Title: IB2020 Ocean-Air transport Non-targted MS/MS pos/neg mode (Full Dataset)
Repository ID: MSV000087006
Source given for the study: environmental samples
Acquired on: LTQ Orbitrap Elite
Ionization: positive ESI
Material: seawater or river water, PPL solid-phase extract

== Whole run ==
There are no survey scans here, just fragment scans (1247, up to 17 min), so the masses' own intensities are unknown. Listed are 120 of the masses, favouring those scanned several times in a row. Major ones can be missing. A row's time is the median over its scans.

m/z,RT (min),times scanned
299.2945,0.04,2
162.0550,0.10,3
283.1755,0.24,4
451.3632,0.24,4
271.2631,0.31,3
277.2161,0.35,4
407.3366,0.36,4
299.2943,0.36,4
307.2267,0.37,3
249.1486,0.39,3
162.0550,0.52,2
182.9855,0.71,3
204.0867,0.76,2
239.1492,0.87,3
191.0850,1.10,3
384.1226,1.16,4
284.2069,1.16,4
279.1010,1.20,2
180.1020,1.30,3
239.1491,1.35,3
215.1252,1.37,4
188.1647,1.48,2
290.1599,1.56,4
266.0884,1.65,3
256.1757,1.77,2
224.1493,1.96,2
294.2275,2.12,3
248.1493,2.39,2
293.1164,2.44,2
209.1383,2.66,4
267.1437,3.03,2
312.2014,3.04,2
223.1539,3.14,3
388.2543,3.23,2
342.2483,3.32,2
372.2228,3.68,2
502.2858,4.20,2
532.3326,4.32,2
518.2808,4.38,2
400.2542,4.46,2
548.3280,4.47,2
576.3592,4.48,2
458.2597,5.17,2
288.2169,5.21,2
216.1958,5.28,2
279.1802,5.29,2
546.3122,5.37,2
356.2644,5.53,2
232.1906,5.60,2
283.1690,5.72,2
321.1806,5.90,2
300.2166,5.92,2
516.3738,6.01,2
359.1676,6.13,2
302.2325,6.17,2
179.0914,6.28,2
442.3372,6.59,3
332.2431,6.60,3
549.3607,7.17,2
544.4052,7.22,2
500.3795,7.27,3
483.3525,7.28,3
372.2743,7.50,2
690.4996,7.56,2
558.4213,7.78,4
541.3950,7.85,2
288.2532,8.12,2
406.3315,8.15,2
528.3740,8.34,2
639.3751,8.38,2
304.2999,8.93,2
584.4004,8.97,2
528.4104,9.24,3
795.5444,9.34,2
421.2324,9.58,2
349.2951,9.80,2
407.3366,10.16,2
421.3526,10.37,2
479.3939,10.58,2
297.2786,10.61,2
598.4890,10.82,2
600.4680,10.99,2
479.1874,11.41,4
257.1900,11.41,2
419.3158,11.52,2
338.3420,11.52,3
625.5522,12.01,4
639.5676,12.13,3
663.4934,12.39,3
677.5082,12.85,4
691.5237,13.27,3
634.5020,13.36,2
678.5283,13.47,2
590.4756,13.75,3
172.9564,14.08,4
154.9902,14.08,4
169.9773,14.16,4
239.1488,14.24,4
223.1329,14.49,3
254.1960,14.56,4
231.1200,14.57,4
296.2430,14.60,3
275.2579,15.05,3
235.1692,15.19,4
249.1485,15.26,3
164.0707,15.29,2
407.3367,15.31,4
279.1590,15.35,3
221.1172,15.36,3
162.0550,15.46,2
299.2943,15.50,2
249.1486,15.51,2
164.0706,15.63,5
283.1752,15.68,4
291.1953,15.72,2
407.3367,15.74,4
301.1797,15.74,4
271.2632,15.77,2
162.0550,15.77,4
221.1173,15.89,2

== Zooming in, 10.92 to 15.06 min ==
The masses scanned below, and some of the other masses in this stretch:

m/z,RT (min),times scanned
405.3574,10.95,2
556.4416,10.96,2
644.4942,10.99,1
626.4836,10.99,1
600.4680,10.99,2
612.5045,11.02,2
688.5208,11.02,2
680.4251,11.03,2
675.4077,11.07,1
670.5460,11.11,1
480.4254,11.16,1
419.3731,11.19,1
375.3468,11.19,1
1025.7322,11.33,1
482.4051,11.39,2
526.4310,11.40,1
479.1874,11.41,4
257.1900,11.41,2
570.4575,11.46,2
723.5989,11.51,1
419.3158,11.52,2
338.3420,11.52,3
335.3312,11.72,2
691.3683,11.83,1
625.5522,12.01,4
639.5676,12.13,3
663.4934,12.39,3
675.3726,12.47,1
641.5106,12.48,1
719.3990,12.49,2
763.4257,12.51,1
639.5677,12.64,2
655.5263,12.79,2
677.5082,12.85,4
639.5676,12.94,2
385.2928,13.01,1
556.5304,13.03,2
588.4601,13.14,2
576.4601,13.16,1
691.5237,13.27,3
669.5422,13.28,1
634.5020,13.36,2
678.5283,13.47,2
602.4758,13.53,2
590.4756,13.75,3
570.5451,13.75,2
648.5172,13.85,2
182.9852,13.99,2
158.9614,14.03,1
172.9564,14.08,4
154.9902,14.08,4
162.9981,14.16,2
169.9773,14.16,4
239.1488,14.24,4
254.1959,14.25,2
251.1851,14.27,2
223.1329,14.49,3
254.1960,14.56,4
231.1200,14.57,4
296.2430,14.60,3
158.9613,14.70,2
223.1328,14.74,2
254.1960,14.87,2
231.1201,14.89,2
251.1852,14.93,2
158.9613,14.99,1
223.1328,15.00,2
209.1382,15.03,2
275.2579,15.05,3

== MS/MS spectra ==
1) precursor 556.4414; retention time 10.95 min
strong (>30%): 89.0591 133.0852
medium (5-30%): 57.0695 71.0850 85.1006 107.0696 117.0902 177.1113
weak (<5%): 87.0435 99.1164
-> [M+NH4]+ of C28H58O9; a weak lead is Octaethylene glycol monododecyl ether, CCCCCCCCCCCCOCCOCCOCCOCCOCCOCCOCCOCCO or something close to it. (p = 0.57).
Peak assignments: 57.0695 C4H9+; 71.0850 C5H11+; 85.1006 C6H13+; 87.0435 C4H7O2+; 89.0591 C4H9O2+; 99.1164 C7H15+; 107.0696 C4H11O3+; 117.0902 C6H13O2+; 133.0852 C6H13O3+; 177.1113 C8H17O4+

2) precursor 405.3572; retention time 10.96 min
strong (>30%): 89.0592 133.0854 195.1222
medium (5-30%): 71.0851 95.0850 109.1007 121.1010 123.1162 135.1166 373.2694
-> Tentative composition C23H49O5+. This ion alone may not settle the call. (p = 0.79).
Peak assignments: 71.0851 C5H11+; 95.0850 C7H11+; 109.1007 C8H13+; 121.1010 C9H13+; 123.1162 C9H15+; 135.1166 C10H15+; 195.1222 C8H19O5+

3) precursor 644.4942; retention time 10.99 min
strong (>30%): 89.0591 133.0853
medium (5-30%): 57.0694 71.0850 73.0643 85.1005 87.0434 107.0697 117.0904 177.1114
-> [M+NH4]+ of C32H66O11; a weak lead is CCCCCCCCCCCCOCCOCCOCCOCCOCCOCCOCCOCCOCCOCCO or something close to it. (p = 0.53).
Peak assignments: 57.0694 C4H9+; 71.0850 C5H11+; 73.0643 C4H9O+; 85.1005 C6H13+; 87.0434 C4H7O2+; 89.0591 C4H9O2+; 107.0697 C4H11O3+; 117.0904 C6H13O2+; 133.0853 C6H13O3+; 177.1114 C8H17O4+

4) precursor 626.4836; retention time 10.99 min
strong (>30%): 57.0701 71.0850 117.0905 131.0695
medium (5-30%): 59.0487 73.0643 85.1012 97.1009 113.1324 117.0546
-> C32H68NO10+; most likely C32H64O10 as [M+NH4]+. No structure assigned. (p = 0.73).
Peak assignments: 57.0701 C4H9+; 59.0487 C3H7O+; 71.0850 C5H11+; 73.0643 C4H9O+; 85.1012 C6H13+; 97.1009 C7H13+; 113.1324 C8H17+; 117.0546 C5H9O3+; 117.0905 C6H13O2+; 131.0695 C6H11O3+

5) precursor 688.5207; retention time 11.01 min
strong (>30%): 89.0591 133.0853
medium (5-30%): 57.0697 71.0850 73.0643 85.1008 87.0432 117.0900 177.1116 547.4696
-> [M+NH4]+ of C34H70O12; a weak lead is CCCCCCCCCCCCOCCOCCOCCOCCOCCOCCOCCOCCOCCOCCOCCO or something close to it. (p = 0.55). Likely class: Organooxygen compounds.
Peak assignments: 57.0697 C4H9+; 71.0850 C5H11+; 73.0643 C4H9O+; 85.1008 C6H13+; 87.0432 C4H7O2+; 89.0591 C4H9O2+; 117.0900 C6H13O2+; 133.0853 C6H13O3+; 177.1116 C8H17O4+

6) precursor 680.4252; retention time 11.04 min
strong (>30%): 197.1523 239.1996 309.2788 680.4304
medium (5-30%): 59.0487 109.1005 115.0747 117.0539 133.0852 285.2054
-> By mass alone: 133.0852 C6H13O3+, 117.0539 C5H9O3+, 115.0747 C6H11O2+, 109.1005 C8H13+, 59.0487 C3H7O+. Often a marker: 133.0852 (polyethylene glycol unit); isomers are possible. No formula scored well. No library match.

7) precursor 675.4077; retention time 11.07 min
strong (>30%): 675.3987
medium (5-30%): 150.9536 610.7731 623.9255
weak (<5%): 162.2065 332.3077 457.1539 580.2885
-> Tentative composition C36H60NaO10+. A better scan would help confirm this.

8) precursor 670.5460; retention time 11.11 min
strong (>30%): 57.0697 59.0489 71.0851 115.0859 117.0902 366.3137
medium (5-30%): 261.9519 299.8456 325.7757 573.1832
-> Tentative composition C35H76NO10+. A better scan would help confirm this. (p = 0.82).
Peak assignments: 57.0697 C4H9+; 59.0489 C3H7O+; 71.0851 C5H11+; 117.0902 C6H13O2+; 366.3137 C26H40N+

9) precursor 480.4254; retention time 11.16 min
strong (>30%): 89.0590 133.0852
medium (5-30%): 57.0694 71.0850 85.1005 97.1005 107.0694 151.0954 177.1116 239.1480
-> C26H58NO6+; most likely C26H54O6 as [M+NH4]+. No structure assigned. (p = 0.97). Likely class: Organooxygen compounds.
Structure candidates for C26H54O6 [M+NH4]+, most likely first: 2-[2-[2-[2-(2-hexadecoxyethoxy)ethoxy]ethoxy]ethoxy]ethanol, CCCCCCCCCCCCCCCCOCCOCCOCCOCCOCCO (0.48); not listed (0.52)
Peak assignments: 57.0694 C4H9+; 71.0850 C5H11+; 85.1005 C6H13+; 97.1005 C7H13+; 107.0694 C4H11O3+; 151.0954 C6H15O4+; 239.1480 C10H23O6+

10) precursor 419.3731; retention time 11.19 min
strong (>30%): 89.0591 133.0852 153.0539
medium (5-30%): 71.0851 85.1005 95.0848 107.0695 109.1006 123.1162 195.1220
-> C24H51O5+; most likely C24H50O5 as [M+H]+. No structure assigned. (p = 0.92).
Structure candidates for C24H50O5 [M+H]+, most likely first: 2-[2-[2-(2-hexadecoxyethoxy)ethoxy]ethoxy]ethanol, CCCCCCCCCCCCCCCCOCCOCCOCCOCCO (0.38); not listed (0.62)
Peak assignments: 71.0851 C5H11+; 85.1005 C6H13+; 95.0848 C7H11+; 107.0695 C4H11O3+; 109.1006 C8H13+; 123.1162 C9H15+; 195.1220 C8H19O5+

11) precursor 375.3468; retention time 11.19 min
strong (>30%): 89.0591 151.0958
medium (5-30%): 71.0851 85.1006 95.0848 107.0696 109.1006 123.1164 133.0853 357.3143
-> C22H47O4+; most likely C22H46O4 as [M+H]+. No structure assigned. (p = 0.97).
Structure candidates for C22H46O4 [M+H]+, most likely first: 2-[2-(2-hexadecoxyethoxy)ethoxy]ethanol, CCCCCCCCCCCCCCCCOCCOCCOCCO (0.46); not listed (0.54)
Peak assignments: 71.0851 C5H11+; 85.1006 C6H13+; 95.0848 C7H11+; 107.0696 C4H11O3+; 109.1006 C8H13+; 123.1164 C9H15+; 151.0958 C6H15O4+

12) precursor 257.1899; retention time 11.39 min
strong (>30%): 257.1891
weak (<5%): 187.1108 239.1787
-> Composition C18H25O+; not identified further. (p = 0.99).
Peak assignments: 187.1108 C13H15O+ (loss of C5H10); 239.1787 C18H23+ (loss of H2O); 257.1891 C18H25O+ (precursor)

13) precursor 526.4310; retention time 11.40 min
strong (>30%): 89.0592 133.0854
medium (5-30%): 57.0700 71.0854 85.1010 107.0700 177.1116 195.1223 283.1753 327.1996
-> C27H60NO8+; most likely C27H56O8 as [M+NH4]+. No structure assigned. (p = 0.97).
Structure candidates for C27H56O8 [M+NH4]+, most likely first: CCCCCCCCCCCCCOCCOCCOCCOCCOCCOCCOCCO (0.19); CCCCCCCCCCCC(C)OCCOCCOCCOCCOCCOCCOCCO (in silico) (0.10); not listed (0.71)
Peak assignments: 57.0700 C4H9+; 71.0854 C5H11+; 85.1010 C6H13+; 107.0700 C4H11O3+; 195.1223 C8H19O5+; 327.1996 C14H31O8+

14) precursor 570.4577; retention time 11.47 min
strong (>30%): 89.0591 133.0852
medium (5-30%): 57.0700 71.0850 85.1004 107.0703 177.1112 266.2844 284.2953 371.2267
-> C29H64NO9+; most likely C29H60O9 as [M+NH4]+. No structure assigned. (p = 0.92). Likely class: Organooxygen compounds.
Structure candidates for C29H60O9 [M+NH4]+, most likely first: CCCCCCCCCCCC(C)OCCOCCOCCOCCOCCOCCOCCOCCO (0.26); CCCCCCCCCCCCCOCCOCCOCCOCCOCCOCCOCCOCCO (0.14); CCCCCCCCCCC(CC)OCCOCCOCCOCCOCCOCCOCCOCCO (in silico) (0.04); CCCCCCC(CCCCCC)OCCOCCOCCOCCOCCOCCOCCOCCO (in silico) (0.03); not listed (0.53)
Peak assignments: 57.0700 C4H9+; 71.0850 C5H11+; 85.1004 C6H13+; 89.0591 C4H9O2+; 107.0703 C4H11O3+; 133.0852 C6H13O3+; 177.1112 C8H17O4+; 371.2267 C16H35O9+

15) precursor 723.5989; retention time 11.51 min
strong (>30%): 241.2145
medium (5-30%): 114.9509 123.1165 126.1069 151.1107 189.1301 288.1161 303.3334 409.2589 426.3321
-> By mass alone: 151.1107 C10H15O+, 123.1165 C9H15+. No formula scored well. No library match.

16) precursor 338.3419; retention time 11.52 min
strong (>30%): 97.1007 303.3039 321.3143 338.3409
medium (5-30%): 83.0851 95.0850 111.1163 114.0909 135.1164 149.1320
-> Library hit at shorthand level: FA 22:1 amide | C22H43NO | [M+H]+. Double-bond position and branching are not determined.
Peak assignments: 83.0851 C6H11+; 95.0850 C7H11+; 97.1007 C7H13+; 111.1163 C8H15+; 114.0909 C6H12NO+; 135.1164 C10H15+; 149.1320 C11H17+; 303.3039 C22H39+ (loss of H2O + NH3); 321.3143 C22H41O+ (loss of NH3); 338.3409 C22H44NO+ (precursor)

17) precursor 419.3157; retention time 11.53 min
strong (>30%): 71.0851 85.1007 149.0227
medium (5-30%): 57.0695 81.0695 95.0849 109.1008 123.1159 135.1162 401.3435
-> C26H43O4+; most likely C26H42O4 as [M+H]+. No structure assigned. (p = 0.96).
Structure candidates for C26H42O4 [M+H]+, most likely first: Diisononyl phthalate, CC(C)CCCCCCOC(=O)c1ccccc1C(=O)OCCCCCCC(C)C (0.08); Maxacalcitol, C=C1C(=CC=C2CCCC3(C)C2CCC3C(C)OCCC(C)(C)O)CC(O)CC1O (0.04); not listed (0.88)
Peak assignments: 57.0695 C4H9+; 71.0851 C5H11+; 81.0695 C6H9+; 85.1007 C6H13+; 95.0849 C7H11+; 109.1008 C8H13+; 123.1159 C9H15+; 135.1162 C10H15+; 149.0227 C8H5O3+

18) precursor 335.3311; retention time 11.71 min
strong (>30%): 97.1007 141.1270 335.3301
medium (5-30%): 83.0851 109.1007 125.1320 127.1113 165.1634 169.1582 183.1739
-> Composition C23H43O+; not identified further. (p = 0.91).
Peak assignments: 83.0851 C6H11+; 97.1007 C7H13+; 109.1007 C8H13+; 125.1320 C9H17+; 127.1113 C8H15O+; 141.1270 C9H17O+; 165.1634 C12H21+; 169.1582 C11H21O+; 183.1739 C12H23O+; 335.3301 C23H43O+ (precursor)

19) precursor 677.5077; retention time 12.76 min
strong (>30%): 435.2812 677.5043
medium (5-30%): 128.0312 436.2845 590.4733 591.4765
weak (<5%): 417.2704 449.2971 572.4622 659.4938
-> C37H70N2NaO7+; most likely C37H70N2O7 as [M+Na]+. No structure assigned. (p = 0.99). Likely class: Carboxylic acids and derivatives.
Structure candidates for C37H70N2O7 [M+Na]+, most likely first: CC(C)CCCCCCCCCCCC(=O)OC(CCCCCCCCCCCC(C)C)CC(=O)NCC(=O)NC(CO)C(=O)O (0.48); NAGlySer 15:0/17:0, CCCCCCCCCCCCCCC(=O)OC(CCCCCCCC)CCCCCCCC(=O)NCC(=O)NC(CO)C(=O)O (0.07); CCCC(C)CCCCCCCCCC(CC(=O)NCC(=O)NC(CO)C(=O)O)OC(=O)CCCCCCCCCCCC(C)C (0.05); not listed (0.40)
Peak assignments: 128.0312 C3H7NNaO3+; 417.2704 C22H38N2NaO4+; 435.2812 C22H40N2NaO5+; 449.2971 C23H42N2NaO5+; 572.4622 C34H63NNaO4+; 590.4733 C34H65NNaO5+ (loss of C3H5NO2); 659.4938 C37H68N2NaO6+ (loss of H2O); 677.5043 C37H70N2NaO7+ (precursor)

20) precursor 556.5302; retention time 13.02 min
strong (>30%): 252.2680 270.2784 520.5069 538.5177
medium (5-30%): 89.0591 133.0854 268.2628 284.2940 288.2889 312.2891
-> C34H70NO4+; most likely C34H69NO4 as [M+H]+. No structure assigned. (p = 0.95).
Peak assignments: 252.2680 C17H34N+; 268.2628 C17H34NO+; 270.2784 C17H36NO+; 284.2940 C18H38NO+; 288.2889 C17H38NO2+; 312.2891 C19H38NO2+; 520.5069 C34H66NO2+ (loss of 2 H2O); 538.5177 C34H68NO3+ (loss of H2O)

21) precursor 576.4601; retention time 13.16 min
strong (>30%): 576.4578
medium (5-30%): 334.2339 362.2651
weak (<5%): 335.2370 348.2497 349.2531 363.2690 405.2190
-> C33H63NNaO5+; most likely C33H63NO5 as [M+Na]+. No structure assigned. (p = 0.97).
Structure candidates for C33H63NO5 [M+Na]+, most likely first: NAGly 15:0/16:0, CCCCCCCCCCCCCCC(=O)OC(CCCCCCCC)CCCCCCC(=O)NCC(=O)O (0.19); Topostin B-553, CCCCCCCCCCCCCC(CC(=O)NCC(=O)O)OC(=O)CCCCCCCCCCCC(C)C (0.06); CC(C)CCCCCCCCCCCC(=O)OC(CCCCCCCCCCC(C)C)CC(=O)NCC(=O)O (0.03); not listed (0.72)
Peak assignments: 334.2339 C18H33NNaO3+; 348.2497 C19H35NNaO3+; 362.2651 C20H37NNaO3+; 576.4578 C33H63NNaO5+ (precursor)

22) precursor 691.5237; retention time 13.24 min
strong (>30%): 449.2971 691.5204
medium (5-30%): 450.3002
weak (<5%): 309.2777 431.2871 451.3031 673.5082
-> C38H72N2NaO7+; most likely C38H72N2O7 as [M+Na]+. No structure assigned. (p = 0.92).
Structure candidates for C38H72N2O7 [M+Na]+, most likely first: CC(C)CCCCCCCCCCCC(=O)OC(CCCCCCCCCCCC(C)C)CC(=O)NCCC(=O)NC(CO)C(=O)O (0.10); COC(=O)C(CO)NC(=O)CNC(=O)CC(CCCCCCCCCCCC(C)C)OC(=O)CCCCCCCCCCCC(C)C (in silico) (0.10); CC(C)CCCCCCCCCCCC(=O)OC(CCCCCCCCCCCC(C)C)CC(=O)NCC(=O)NC(C(=O)O)C(C)O (0.04); CC(C)CCCCCCCCCCCCC(CC(=O)NCC(=O)NC(CO)C(=O)O)OC(=O)CCCCCCCCCCCC(C)C (in silico) (0.03); not listed (0.73)
Peak assignments: 309.2777 C20H37O2+; 449.2971 C23H42N2NaO5+; 691.5204 C38H72N2NaO7+ (precursor)

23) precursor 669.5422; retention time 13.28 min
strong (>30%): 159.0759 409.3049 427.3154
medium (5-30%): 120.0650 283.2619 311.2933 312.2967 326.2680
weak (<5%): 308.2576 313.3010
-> Appears at about the same time as scan 22, and the two masses fit one molecule, C38H72N2O7, as [M+Na]+ there and [M+H]+ here. That would make the ion C38H73N2O7+.
Peak assignments: 120.0650 C4H10NO3+; 159.0759 C6H11N2O3+; 283.2619 C18H35O2+; 308.2576 C19H34NO2+; 311.2933 C20H39O2+; 326.2680 C19H36NO3+; 409.3049 C23H41N2O4+; 427.3154 C23H43N2O5+

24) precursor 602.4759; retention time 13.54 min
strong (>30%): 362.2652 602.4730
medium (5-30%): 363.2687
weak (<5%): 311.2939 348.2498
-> C35H65NNaO5+; most likely C35H65NO5 as [M+Na]+. No structure assigned. (p = 0.99).
Structure candidates for C35H65NO5 [M+Na]+, most likely first: COC(=O)CNC(=O)CC(CCCCCCCCCCCC(C)C)OC(=O)CCC=CCCCCCCCC(C)C (0.13); 2-[9-[(Z)-pentadec-9-enoyl]oxyoctadecanoylamino]acetic acid, CCCCCC=CCCCCCCCC(=O)OC(CCCCCCCCC)CCCCCCCC(=O)NCC(=O)O (0.12); CC(C)CCCCCCCC=CCCC(=O)OC(CCCCCCCCCCCCC(C)C)CC(=O)NCC(=O)O (in silico) (0.07); not listed (0.68)
Peak assignments: 348.2498 C19H35NNaO3+; 362.2652 C20H37NNaO3+; 602.4730 C35H65NNaO5+ (precursor)

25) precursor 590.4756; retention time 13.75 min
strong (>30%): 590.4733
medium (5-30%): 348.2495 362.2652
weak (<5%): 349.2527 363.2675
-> C34H65NNaO5+; most likely C34H65NO5 as [M+Na]+. No structure assigned. (p = 0.99).
Peak assignments: 348.2495 C19H35NNaO3+; 362.2652 C20H37NNaO3+; 590.4733 C34H65NNaO5+ (precursor)

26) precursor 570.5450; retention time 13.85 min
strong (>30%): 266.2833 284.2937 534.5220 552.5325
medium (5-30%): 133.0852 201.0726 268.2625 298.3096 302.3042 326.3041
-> C35H72NO4+; most likely C35H71NO4 as [M+H]+. No structure assigned. (p = 0.99).
Peak assignments: 266.2833 C18H36N+; 268.2625 C17H34NO+; 284.2937 C18H38NO+; 298.3096 C19H40NO+; 302.3042 C18H40NO2+; 326.3041 C20H40NO2+; 534.5220 C35H68NO2+ (loss of 2 H2O); 552.5325 C35H70NO3+ (loss of H2O)

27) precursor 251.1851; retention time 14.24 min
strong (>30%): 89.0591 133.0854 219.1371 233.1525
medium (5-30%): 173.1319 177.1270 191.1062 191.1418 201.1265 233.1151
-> [M+H]+ of C12H26O5; a weak lead is Tetraethyleneglycol monobutyl ether, CCCCOCCOCCOCCOCCO or something close to it.

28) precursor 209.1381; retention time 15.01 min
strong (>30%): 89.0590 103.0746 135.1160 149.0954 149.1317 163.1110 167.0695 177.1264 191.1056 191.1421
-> [M+H]+ of C9H20O5; a weak lead is COCCOCCOCCOCCO or something close to it.

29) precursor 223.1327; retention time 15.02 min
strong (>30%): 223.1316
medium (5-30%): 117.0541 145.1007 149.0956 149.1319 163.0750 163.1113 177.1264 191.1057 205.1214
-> Composition C13H19O3+; not identified further. (p = 0.99).
Peak assignments: 117.0541 C5H9O3+; 145.1007 C11H13+ (loss of C2H6O3); 149.0956 C10H13O+ (loss of C3H6O2); 149.1319 C11H17+ (loss of C2H2O3); 163.0750 C10H11O2+ (loss of C3H8O); 163.1113 C11H15O+ (loss of C2H4O2); 177.1264 C12H17O+ (loss of CH2O2); 191.1057 C12H15O2+ (loss of CH4O); 205.1214 C13H17O2+ (loss of H2O); 223.1316 C13H19O3+ (precursor)

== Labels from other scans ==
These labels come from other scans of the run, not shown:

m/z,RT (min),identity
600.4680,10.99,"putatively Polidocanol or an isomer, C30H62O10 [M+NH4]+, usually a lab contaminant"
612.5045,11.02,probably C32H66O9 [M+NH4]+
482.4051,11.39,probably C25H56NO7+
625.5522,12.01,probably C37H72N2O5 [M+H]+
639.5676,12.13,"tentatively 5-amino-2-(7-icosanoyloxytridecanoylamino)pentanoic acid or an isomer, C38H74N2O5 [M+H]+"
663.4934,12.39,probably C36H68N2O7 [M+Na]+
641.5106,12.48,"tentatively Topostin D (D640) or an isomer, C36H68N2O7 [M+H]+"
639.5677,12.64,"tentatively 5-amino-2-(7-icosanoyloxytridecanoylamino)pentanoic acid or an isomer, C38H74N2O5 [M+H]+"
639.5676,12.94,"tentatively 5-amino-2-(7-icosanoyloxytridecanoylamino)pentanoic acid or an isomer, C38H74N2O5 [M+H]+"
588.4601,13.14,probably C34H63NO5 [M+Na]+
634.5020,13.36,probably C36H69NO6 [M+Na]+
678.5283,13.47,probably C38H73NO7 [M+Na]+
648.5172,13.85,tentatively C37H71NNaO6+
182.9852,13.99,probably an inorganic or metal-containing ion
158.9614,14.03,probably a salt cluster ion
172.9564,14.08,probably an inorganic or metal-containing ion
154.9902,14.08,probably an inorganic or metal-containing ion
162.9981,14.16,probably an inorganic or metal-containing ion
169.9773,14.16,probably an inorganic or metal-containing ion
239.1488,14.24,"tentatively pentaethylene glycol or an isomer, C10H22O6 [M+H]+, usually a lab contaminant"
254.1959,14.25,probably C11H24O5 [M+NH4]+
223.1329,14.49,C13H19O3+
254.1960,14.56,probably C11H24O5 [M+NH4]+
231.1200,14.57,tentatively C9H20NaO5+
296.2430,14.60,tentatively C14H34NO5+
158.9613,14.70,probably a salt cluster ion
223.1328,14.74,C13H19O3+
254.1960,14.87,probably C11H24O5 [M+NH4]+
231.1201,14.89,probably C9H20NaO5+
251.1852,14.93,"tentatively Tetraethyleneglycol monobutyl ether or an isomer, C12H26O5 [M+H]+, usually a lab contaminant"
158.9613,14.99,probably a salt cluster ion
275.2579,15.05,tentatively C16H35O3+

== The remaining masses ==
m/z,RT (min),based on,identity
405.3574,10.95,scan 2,tentatively C23H49O5+
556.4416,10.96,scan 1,"tentatively Octaethylene glycol monododecyl ether or an isomer, C28H58O9 [M+NH4]+, usually a lab contaminant"
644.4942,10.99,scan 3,"tentatively CCCCCCCCCCCCOCCOCCOCCOCCOCCOCCOCCOCCOCCOCCO or an isomer, C32H66O11 [M+NH4]+, usually a lab contaminant"
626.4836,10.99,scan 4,probably C32H64O10 [M+NH4]+
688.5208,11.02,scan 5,"tentatively CCCCCCCCCCCCOCCOCCOCCOCCOCCOCCOCCOCCOCCOCCOCCO or an isomer, C34H70O12 [M+NH4]+, usually a lab contaminant"
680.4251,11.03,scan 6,unknown
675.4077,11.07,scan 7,tentatively C36H60NaO10+
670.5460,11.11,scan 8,tentatively C35H76NO10+
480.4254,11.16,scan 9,probably C26H54O6 [M+NH4]+
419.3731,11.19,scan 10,probably C24H50O5 [M+H]+
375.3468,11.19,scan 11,probably C22H46O4 [M+H]+
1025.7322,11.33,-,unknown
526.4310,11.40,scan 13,probably C27H56O8 [M+NH4]+
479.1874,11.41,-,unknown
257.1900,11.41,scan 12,C18H25O+
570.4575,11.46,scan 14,probably C29H60O9 [M+NH4]+
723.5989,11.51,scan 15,unknown
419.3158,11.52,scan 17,probably C26H42O4 [M+H]+
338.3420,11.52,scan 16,"putatively FA 22:1 amide, C22H43NO [M+H]+, usually a lab contaminant"
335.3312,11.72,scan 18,C23H43O+
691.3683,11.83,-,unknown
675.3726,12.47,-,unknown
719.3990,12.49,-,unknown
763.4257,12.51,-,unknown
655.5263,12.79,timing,probably [M+H]+ of the molecule that gives 677.5082 (C37H70N2O7)
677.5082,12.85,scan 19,probably C37H70N2O7 [M+Na]+
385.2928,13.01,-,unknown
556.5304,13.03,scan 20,probably C34H69NO4 [M+H]+
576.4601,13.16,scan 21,probably C33H63NO5 [M+Na]+
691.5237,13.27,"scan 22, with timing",probably [M+Na]+ of the molecule that gives 669.5422 (C38H72N2O7)
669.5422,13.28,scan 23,probably C38H72N2O7 [M+H]+
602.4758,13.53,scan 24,probably C35H65NO5 [M+Na]+
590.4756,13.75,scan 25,probably C34H65NO5 [M+Na]+
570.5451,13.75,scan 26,probably C35H71NO4 [M+H]+
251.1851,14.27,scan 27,"tentatively Tetraethyleneglycol monobutyl ether or an isomer, C12H26O5 [M+H]+, usually a lab contaminant"
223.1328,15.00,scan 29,C13H19O3+
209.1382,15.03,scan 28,"tentatively COCCOCCOCCOCCO or an isomer, C9H20O5 [M+H]+, usually a lab contaminant"

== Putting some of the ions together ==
- At 12.85 min, 2 masses probably come from one molecule, C37H70N2O7: 677.5082 [M+Na]+ and 655.5263 [M+H]+.
- At 13.28 min, 2 masses probably come from one molecule, C38H72N2O7: 669.5422 [M+H]+ and 691.5237 [M+Na]+.